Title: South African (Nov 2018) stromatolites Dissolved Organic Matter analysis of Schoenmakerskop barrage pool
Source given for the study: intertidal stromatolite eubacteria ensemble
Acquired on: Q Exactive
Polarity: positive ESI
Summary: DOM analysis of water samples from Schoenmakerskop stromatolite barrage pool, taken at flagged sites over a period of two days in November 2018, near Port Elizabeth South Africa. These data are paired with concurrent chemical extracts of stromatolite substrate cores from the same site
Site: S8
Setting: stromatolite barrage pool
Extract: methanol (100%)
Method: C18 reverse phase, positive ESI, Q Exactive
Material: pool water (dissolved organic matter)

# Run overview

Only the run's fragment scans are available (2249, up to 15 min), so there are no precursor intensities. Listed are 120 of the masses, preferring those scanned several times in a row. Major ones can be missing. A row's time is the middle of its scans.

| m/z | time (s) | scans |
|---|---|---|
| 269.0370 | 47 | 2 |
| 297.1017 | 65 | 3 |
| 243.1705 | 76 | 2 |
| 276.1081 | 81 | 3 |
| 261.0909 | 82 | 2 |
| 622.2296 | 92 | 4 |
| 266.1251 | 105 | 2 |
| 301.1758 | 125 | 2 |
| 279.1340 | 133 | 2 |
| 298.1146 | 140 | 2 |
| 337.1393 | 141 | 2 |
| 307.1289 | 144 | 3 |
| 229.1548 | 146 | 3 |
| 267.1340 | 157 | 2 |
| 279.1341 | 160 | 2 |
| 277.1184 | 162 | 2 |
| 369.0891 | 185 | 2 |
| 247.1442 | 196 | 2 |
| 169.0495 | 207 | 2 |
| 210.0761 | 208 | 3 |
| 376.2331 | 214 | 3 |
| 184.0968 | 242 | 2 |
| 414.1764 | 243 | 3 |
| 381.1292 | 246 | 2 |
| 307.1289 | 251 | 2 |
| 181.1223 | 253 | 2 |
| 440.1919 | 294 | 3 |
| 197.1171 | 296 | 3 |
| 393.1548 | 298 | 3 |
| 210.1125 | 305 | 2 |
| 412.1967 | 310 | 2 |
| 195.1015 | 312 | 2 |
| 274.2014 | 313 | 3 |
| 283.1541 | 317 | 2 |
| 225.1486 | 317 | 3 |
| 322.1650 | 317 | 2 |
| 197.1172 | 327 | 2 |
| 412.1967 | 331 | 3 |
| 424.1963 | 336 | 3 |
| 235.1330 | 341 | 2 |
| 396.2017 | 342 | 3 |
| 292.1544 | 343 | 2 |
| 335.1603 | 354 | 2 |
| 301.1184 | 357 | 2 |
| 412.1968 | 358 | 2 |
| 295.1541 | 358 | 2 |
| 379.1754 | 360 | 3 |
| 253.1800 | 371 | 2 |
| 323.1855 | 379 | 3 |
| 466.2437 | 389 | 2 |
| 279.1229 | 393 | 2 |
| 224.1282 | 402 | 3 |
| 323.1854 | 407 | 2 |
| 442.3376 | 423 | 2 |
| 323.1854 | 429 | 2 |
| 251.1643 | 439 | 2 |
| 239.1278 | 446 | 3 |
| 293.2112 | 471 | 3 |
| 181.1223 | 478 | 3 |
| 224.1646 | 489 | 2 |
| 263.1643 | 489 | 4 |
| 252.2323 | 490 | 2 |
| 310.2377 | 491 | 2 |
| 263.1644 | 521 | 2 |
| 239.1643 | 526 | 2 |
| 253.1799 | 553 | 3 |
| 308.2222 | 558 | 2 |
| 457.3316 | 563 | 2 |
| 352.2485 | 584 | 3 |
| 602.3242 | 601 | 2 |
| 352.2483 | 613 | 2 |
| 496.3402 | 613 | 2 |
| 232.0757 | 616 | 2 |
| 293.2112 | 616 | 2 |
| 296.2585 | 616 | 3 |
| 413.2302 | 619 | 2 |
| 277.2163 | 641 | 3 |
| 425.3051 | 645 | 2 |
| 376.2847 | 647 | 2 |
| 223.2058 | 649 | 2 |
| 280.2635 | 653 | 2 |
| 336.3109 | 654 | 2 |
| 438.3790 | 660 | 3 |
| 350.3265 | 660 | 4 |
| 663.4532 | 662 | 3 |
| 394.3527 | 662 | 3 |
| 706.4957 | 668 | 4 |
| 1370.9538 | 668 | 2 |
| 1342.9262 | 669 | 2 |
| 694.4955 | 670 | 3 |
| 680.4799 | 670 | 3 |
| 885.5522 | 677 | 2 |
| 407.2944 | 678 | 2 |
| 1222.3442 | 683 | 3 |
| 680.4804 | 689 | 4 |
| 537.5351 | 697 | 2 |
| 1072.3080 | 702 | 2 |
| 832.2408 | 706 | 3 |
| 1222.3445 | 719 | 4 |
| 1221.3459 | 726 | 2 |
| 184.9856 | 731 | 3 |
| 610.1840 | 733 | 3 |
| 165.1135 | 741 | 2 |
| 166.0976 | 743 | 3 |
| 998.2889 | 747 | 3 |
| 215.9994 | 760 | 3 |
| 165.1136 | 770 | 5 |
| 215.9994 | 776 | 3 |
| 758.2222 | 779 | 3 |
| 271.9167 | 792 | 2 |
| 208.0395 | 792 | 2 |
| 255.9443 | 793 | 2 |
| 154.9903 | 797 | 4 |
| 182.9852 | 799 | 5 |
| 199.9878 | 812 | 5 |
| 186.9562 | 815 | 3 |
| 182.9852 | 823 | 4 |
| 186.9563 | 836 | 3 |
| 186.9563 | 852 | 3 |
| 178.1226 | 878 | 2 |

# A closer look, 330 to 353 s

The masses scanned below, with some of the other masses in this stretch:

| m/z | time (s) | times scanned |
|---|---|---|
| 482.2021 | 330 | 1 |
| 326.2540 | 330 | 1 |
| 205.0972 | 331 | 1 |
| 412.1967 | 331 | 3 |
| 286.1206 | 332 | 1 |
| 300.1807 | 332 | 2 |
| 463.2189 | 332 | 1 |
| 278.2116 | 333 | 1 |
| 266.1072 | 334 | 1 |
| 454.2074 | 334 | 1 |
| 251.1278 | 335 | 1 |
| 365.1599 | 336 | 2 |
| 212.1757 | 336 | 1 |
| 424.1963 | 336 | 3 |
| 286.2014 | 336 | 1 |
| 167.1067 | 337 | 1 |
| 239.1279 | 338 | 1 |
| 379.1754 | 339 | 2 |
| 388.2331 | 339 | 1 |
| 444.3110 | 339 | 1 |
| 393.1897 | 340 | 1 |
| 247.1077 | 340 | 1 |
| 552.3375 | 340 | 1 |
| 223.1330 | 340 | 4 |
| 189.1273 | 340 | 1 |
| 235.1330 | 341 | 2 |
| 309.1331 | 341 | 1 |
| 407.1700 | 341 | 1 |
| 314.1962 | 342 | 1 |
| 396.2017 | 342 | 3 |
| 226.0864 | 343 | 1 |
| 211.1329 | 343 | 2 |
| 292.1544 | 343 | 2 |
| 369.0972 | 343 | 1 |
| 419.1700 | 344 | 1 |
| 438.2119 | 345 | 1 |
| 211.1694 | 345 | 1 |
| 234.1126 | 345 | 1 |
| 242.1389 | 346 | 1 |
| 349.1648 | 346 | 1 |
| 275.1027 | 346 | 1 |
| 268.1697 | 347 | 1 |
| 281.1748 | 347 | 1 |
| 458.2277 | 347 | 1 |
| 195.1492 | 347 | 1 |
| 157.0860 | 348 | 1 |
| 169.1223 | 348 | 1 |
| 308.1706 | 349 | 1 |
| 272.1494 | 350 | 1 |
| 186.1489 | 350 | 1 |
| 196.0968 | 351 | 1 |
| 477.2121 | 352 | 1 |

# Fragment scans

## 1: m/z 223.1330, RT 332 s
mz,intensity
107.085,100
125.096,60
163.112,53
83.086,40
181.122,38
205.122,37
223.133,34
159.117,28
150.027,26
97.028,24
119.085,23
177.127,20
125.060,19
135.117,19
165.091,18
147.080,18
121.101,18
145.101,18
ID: The ion is C13H19O3+. Estimated probability 1.00.

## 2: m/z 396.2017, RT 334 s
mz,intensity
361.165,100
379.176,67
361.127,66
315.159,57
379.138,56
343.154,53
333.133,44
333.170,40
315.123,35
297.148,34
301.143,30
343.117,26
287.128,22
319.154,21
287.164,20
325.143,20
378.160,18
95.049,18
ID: Likely formula C20H26O7 ([M+NH4]+, ion C20H30NO7+). Estimated probability 0.95.

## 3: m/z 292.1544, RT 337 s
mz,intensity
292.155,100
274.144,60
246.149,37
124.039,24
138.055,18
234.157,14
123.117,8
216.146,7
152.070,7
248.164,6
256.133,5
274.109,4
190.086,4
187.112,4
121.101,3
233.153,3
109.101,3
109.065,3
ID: Assigned ions: 274.144 C16H20NO3+, 246.149 C15H20NO2+, 152.070 C8H10NO2+, 138.055 C7H8NO2+, 124.039 C6H6NO2+, 123.117 C9H15+. Likely formula C16H21NO4 ([M+H]+, ion C16H22NO4+). Estimated probability 0.93.

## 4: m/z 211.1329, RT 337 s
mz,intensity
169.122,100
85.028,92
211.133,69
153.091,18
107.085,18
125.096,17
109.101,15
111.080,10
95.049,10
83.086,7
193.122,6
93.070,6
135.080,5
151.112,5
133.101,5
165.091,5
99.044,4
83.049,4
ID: Fragment formulas: 169.122 C10H17O2+, 153.091 C9H13O2+, 107.085 C8H11+, 85.028 C4H5O2+. The ion is C12H19O3+. Estimated probability 1.00.

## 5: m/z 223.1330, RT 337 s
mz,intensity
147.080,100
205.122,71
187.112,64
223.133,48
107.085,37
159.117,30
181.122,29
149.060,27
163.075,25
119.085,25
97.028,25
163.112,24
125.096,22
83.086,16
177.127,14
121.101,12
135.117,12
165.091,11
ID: The ion is C13H19O3+. Estimated probability 1.00.

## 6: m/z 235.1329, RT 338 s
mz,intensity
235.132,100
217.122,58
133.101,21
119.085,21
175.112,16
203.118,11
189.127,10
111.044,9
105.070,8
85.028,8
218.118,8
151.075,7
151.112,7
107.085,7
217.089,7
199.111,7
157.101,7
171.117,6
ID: The ion is C14H19O3+. Estimated probability 1.00.

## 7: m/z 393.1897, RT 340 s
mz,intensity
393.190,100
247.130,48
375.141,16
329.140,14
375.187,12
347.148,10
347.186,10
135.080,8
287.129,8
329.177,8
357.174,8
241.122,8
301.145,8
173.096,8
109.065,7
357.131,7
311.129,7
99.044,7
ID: Precursor loses C2H6O to 347.148. Small ions: 109.065 C7H9O+, 99.044 C5H7O2+.

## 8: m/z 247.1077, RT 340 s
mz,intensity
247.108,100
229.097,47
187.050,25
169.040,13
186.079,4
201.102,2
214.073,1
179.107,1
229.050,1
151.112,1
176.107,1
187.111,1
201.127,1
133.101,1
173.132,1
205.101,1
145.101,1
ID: Likely formula C13H14N2O3 ([M+H]+, ion C13H15N2O3+). Estimated probability 0.97.

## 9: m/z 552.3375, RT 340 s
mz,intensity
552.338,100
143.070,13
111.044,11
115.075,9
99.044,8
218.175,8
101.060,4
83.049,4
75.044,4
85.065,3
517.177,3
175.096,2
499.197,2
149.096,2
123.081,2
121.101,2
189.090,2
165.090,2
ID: Tentative formulas, best first: C26H50NO11+, score 0.80. Assuming C26H50NO11+: assigned ions: 143.070 C7H11O3+, 111.044 C6H7O2+.

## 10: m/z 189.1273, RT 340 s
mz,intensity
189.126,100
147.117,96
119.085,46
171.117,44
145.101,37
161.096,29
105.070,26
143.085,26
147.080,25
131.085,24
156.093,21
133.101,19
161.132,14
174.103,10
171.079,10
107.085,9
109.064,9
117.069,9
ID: The ion is C13H17O+. Estimated probability 1.00.

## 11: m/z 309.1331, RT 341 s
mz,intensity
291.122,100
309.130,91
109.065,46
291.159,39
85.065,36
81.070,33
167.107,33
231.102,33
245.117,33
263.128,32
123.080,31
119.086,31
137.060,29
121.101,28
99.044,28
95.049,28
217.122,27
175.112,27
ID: Precursor loses H2O to 291.122, CH2O2 to 263.128, CH2O2 + H2O to 245.117. Small ions: 167.107 C10H15O2+, 119.086 C9H11+, 109.065 C7H9O+, 85.065 C5H9O+, 81.070 C6H9+.

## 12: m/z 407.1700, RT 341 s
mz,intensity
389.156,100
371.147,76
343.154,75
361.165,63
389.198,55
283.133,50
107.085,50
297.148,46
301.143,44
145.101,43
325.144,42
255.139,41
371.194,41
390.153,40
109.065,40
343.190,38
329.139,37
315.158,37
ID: Likely formula C21H26O8 ([M+H]+, ion C21H27O8+). Estimated probability 0.80.

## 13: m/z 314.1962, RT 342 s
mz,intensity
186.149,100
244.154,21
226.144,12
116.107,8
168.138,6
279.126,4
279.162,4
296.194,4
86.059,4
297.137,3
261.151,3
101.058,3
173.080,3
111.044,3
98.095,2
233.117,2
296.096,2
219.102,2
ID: Fragments: 244.154 C12H22NO4+, 226.144 C12H20NO3+, 186.149 C10H20NO2+. The ion is C16H28NO5+. Estimated probability 0.93.

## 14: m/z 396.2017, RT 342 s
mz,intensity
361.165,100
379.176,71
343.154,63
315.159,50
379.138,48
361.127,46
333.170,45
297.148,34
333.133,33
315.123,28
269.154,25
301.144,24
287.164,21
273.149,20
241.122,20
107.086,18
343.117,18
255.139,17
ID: Likely formula C20H26O7 ([M+NH4]+, ion C20H30NO7+). Estimated probability 0.95.

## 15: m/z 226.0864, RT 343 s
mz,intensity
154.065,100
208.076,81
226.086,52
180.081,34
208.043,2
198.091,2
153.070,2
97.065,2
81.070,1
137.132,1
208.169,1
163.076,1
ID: The ion is C14H12NO2+. Estimated probability 1.00.

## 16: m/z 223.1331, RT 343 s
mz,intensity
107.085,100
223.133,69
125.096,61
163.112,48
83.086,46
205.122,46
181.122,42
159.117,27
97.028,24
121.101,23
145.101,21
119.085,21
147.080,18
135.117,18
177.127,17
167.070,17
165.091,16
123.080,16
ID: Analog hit: 2-(6-hydroxy-6-methyloctyl)-2H-furan-5-one | CCC(C)(O)CCCCCC1C=CC(=O)O1 | [M+H-H2O]+ | delta +13.9793 | +O -H2. Ion formula C13H19O3+. The formula is firmer than the structure.

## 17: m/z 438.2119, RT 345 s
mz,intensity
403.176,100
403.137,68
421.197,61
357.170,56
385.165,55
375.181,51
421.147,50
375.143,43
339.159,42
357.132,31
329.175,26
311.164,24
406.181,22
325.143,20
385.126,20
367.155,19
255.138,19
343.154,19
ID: Not annotated.

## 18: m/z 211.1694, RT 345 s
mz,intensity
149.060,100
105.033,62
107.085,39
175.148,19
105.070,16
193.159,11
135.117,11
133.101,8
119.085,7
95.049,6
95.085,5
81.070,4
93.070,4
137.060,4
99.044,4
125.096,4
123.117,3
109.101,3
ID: Likely formula C13H22O2 ([M+H]+, ion C13H23O2+).

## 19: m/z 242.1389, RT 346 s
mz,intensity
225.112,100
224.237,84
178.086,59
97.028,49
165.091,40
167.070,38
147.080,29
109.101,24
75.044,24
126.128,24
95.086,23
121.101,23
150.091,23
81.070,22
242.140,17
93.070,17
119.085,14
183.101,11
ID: Assigned ions: 225.112 C12H17O4+, 178.086 C10H12NO2+. The ion is C12H20NO4+. Estimated probability 1.00.

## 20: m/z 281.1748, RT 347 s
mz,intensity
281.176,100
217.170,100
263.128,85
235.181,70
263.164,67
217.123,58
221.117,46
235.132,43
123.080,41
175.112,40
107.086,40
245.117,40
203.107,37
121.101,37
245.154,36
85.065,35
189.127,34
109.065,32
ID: Peaks explained: 263.164 C16H23O3+, 235.132 C14H19O3+, 221.117 C13H17O3+, 217.123 C14H17O2+, 175.112 C12H15O+, 107.086 C8H11+. The ion is C16H25O4+. Estimated probability 0.93.

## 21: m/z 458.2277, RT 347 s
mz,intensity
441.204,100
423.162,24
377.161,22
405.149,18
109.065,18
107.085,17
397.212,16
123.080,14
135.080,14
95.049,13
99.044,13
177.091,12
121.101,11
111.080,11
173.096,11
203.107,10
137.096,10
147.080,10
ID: Small ions: 111.080 C7H11O+, 109.065 C7H9O+, 107.085 C8H11+, 99.044 C5H7O2+, 95.049 C6H7O+.

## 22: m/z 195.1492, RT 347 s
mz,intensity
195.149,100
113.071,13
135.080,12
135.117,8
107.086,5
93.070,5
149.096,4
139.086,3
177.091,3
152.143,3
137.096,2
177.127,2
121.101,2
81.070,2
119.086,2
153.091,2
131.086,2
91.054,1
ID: Ion formula probably C11H19N2O+. Estimated probability 0.82.

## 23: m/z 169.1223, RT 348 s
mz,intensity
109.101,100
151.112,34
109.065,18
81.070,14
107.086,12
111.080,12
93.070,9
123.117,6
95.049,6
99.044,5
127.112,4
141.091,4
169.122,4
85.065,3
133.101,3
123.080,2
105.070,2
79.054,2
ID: Peaks explained: 151.112 C10H15O+, 109.101 C8H13+. The ion is C10H17O2+. Estimated probability 1.00.

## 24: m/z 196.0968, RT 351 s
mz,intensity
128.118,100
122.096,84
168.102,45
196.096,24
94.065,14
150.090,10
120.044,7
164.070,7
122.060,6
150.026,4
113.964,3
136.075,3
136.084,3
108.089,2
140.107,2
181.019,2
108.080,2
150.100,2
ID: Fragment formulas: 168.102 C9H14NO2+, 164.070 C9H10NO2+, 122.096 C8H12N+, 122.060 C7H8NO+, 120.044 C7H6NO+, 94.065 C6H8N+. Likely formula C10H13NO3 ([M+H]+, ion C10H14NO3+). Estimated probability 0.82.

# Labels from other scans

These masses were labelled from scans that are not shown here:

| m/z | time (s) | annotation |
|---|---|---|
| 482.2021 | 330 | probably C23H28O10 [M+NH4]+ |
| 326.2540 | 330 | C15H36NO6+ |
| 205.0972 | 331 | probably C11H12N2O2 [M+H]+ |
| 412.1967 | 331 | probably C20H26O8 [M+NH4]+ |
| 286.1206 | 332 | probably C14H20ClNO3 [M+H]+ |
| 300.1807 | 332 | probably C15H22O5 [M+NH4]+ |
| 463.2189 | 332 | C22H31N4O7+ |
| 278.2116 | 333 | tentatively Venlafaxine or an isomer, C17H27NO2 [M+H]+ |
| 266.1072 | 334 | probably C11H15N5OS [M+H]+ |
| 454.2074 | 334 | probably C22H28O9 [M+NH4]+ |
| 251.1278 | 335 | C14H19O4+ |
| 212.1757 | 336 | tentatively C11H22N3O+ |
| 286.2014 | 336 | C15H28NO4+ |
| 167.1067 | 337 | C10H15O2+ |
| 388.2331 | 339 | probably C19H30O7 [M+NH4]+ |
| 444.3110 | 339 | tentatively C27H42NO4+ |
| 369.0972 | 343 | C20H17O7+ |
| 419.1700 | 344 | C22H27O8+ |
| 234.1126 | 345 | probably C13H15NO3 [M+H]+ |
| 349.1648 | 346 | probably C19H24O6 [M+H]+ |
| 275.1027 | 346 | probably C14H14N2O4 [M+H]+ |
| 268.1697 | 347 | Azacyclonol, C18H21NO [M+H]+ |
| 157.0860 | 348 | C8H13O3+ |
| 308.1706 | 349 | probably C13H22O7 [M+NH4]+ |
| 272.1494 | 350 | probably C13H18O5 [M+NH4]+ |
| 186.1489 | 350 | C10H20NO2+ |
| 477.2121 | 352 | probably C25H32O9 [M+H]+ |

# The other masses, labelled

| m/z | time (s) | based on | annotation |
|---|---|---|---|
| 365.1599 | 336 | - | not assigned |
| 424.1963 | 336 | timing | probably [M+NH4]+ of the molecule that gives 407.1700 (C21H26O8) |
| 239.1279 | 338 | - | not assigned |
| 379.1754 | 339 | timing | probably [M+H]+ of the molecule that gives 396.2017 (C20H26O7) |
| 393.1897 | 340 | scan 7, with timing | probably [M+Na]+ of the molecule that gives 388.2331 (C19H30O7) |
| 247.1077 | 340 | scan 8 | probably C13H14N2O3 [M+H]+ |
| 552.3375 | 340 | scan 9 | not assigned |
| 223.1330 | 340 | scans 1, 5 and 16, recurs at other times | C13H19O3+ (perhaps background, or a peak's tail) |
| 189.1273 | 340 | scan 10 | C13H17O+ |
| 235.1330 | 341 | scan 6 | C14H19O3+ |
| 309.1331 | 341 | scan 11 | not assigned |
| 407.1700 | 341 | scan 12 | probably C21H26O8 [M+H]+ |
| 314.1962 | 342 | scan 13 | C16H28NO5+ |
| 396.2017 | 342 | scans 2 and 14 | probably C20H26O7 [M+NH4]+ |
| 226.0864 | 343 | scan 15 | C14H12NO2+ |
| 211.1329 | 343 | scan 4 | C12H19O3+ |
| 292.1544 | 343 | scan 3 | probably C16H21NO4 [M+H]+ |
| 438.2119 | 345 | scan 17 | not assigned |
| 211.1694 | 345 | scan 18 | probably C13H22O2 [M+H]+ |
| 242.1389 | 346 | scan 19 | C12H20NO4+ |
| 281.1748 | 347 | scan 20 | C16H25O4+ |
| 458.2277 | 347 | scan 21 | not assigned |
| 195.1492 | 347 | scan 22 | tentatively C11H19N2O+ |
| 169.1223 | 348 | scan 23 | C10H17O2+ |
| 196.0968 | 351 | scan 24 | probably C10H13NO3 [M+H]+ |

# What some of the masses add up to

- At 339 s, 2 masses probably come from one molecule, C19H30O7: 388.2331 [M+NH4]+ and 393.1897 [M+Na]+.
- At 341 s, 2 masses probably come from one molecule, C21H26O8: 407.1700 [M+H]+ and 424.1963 [M+NH4]+.
- At 342 s, 2 masses probably come from one molecule, C20H26O7: 396.2017 [M+NH4]+ and 379.1754 [M+H]+.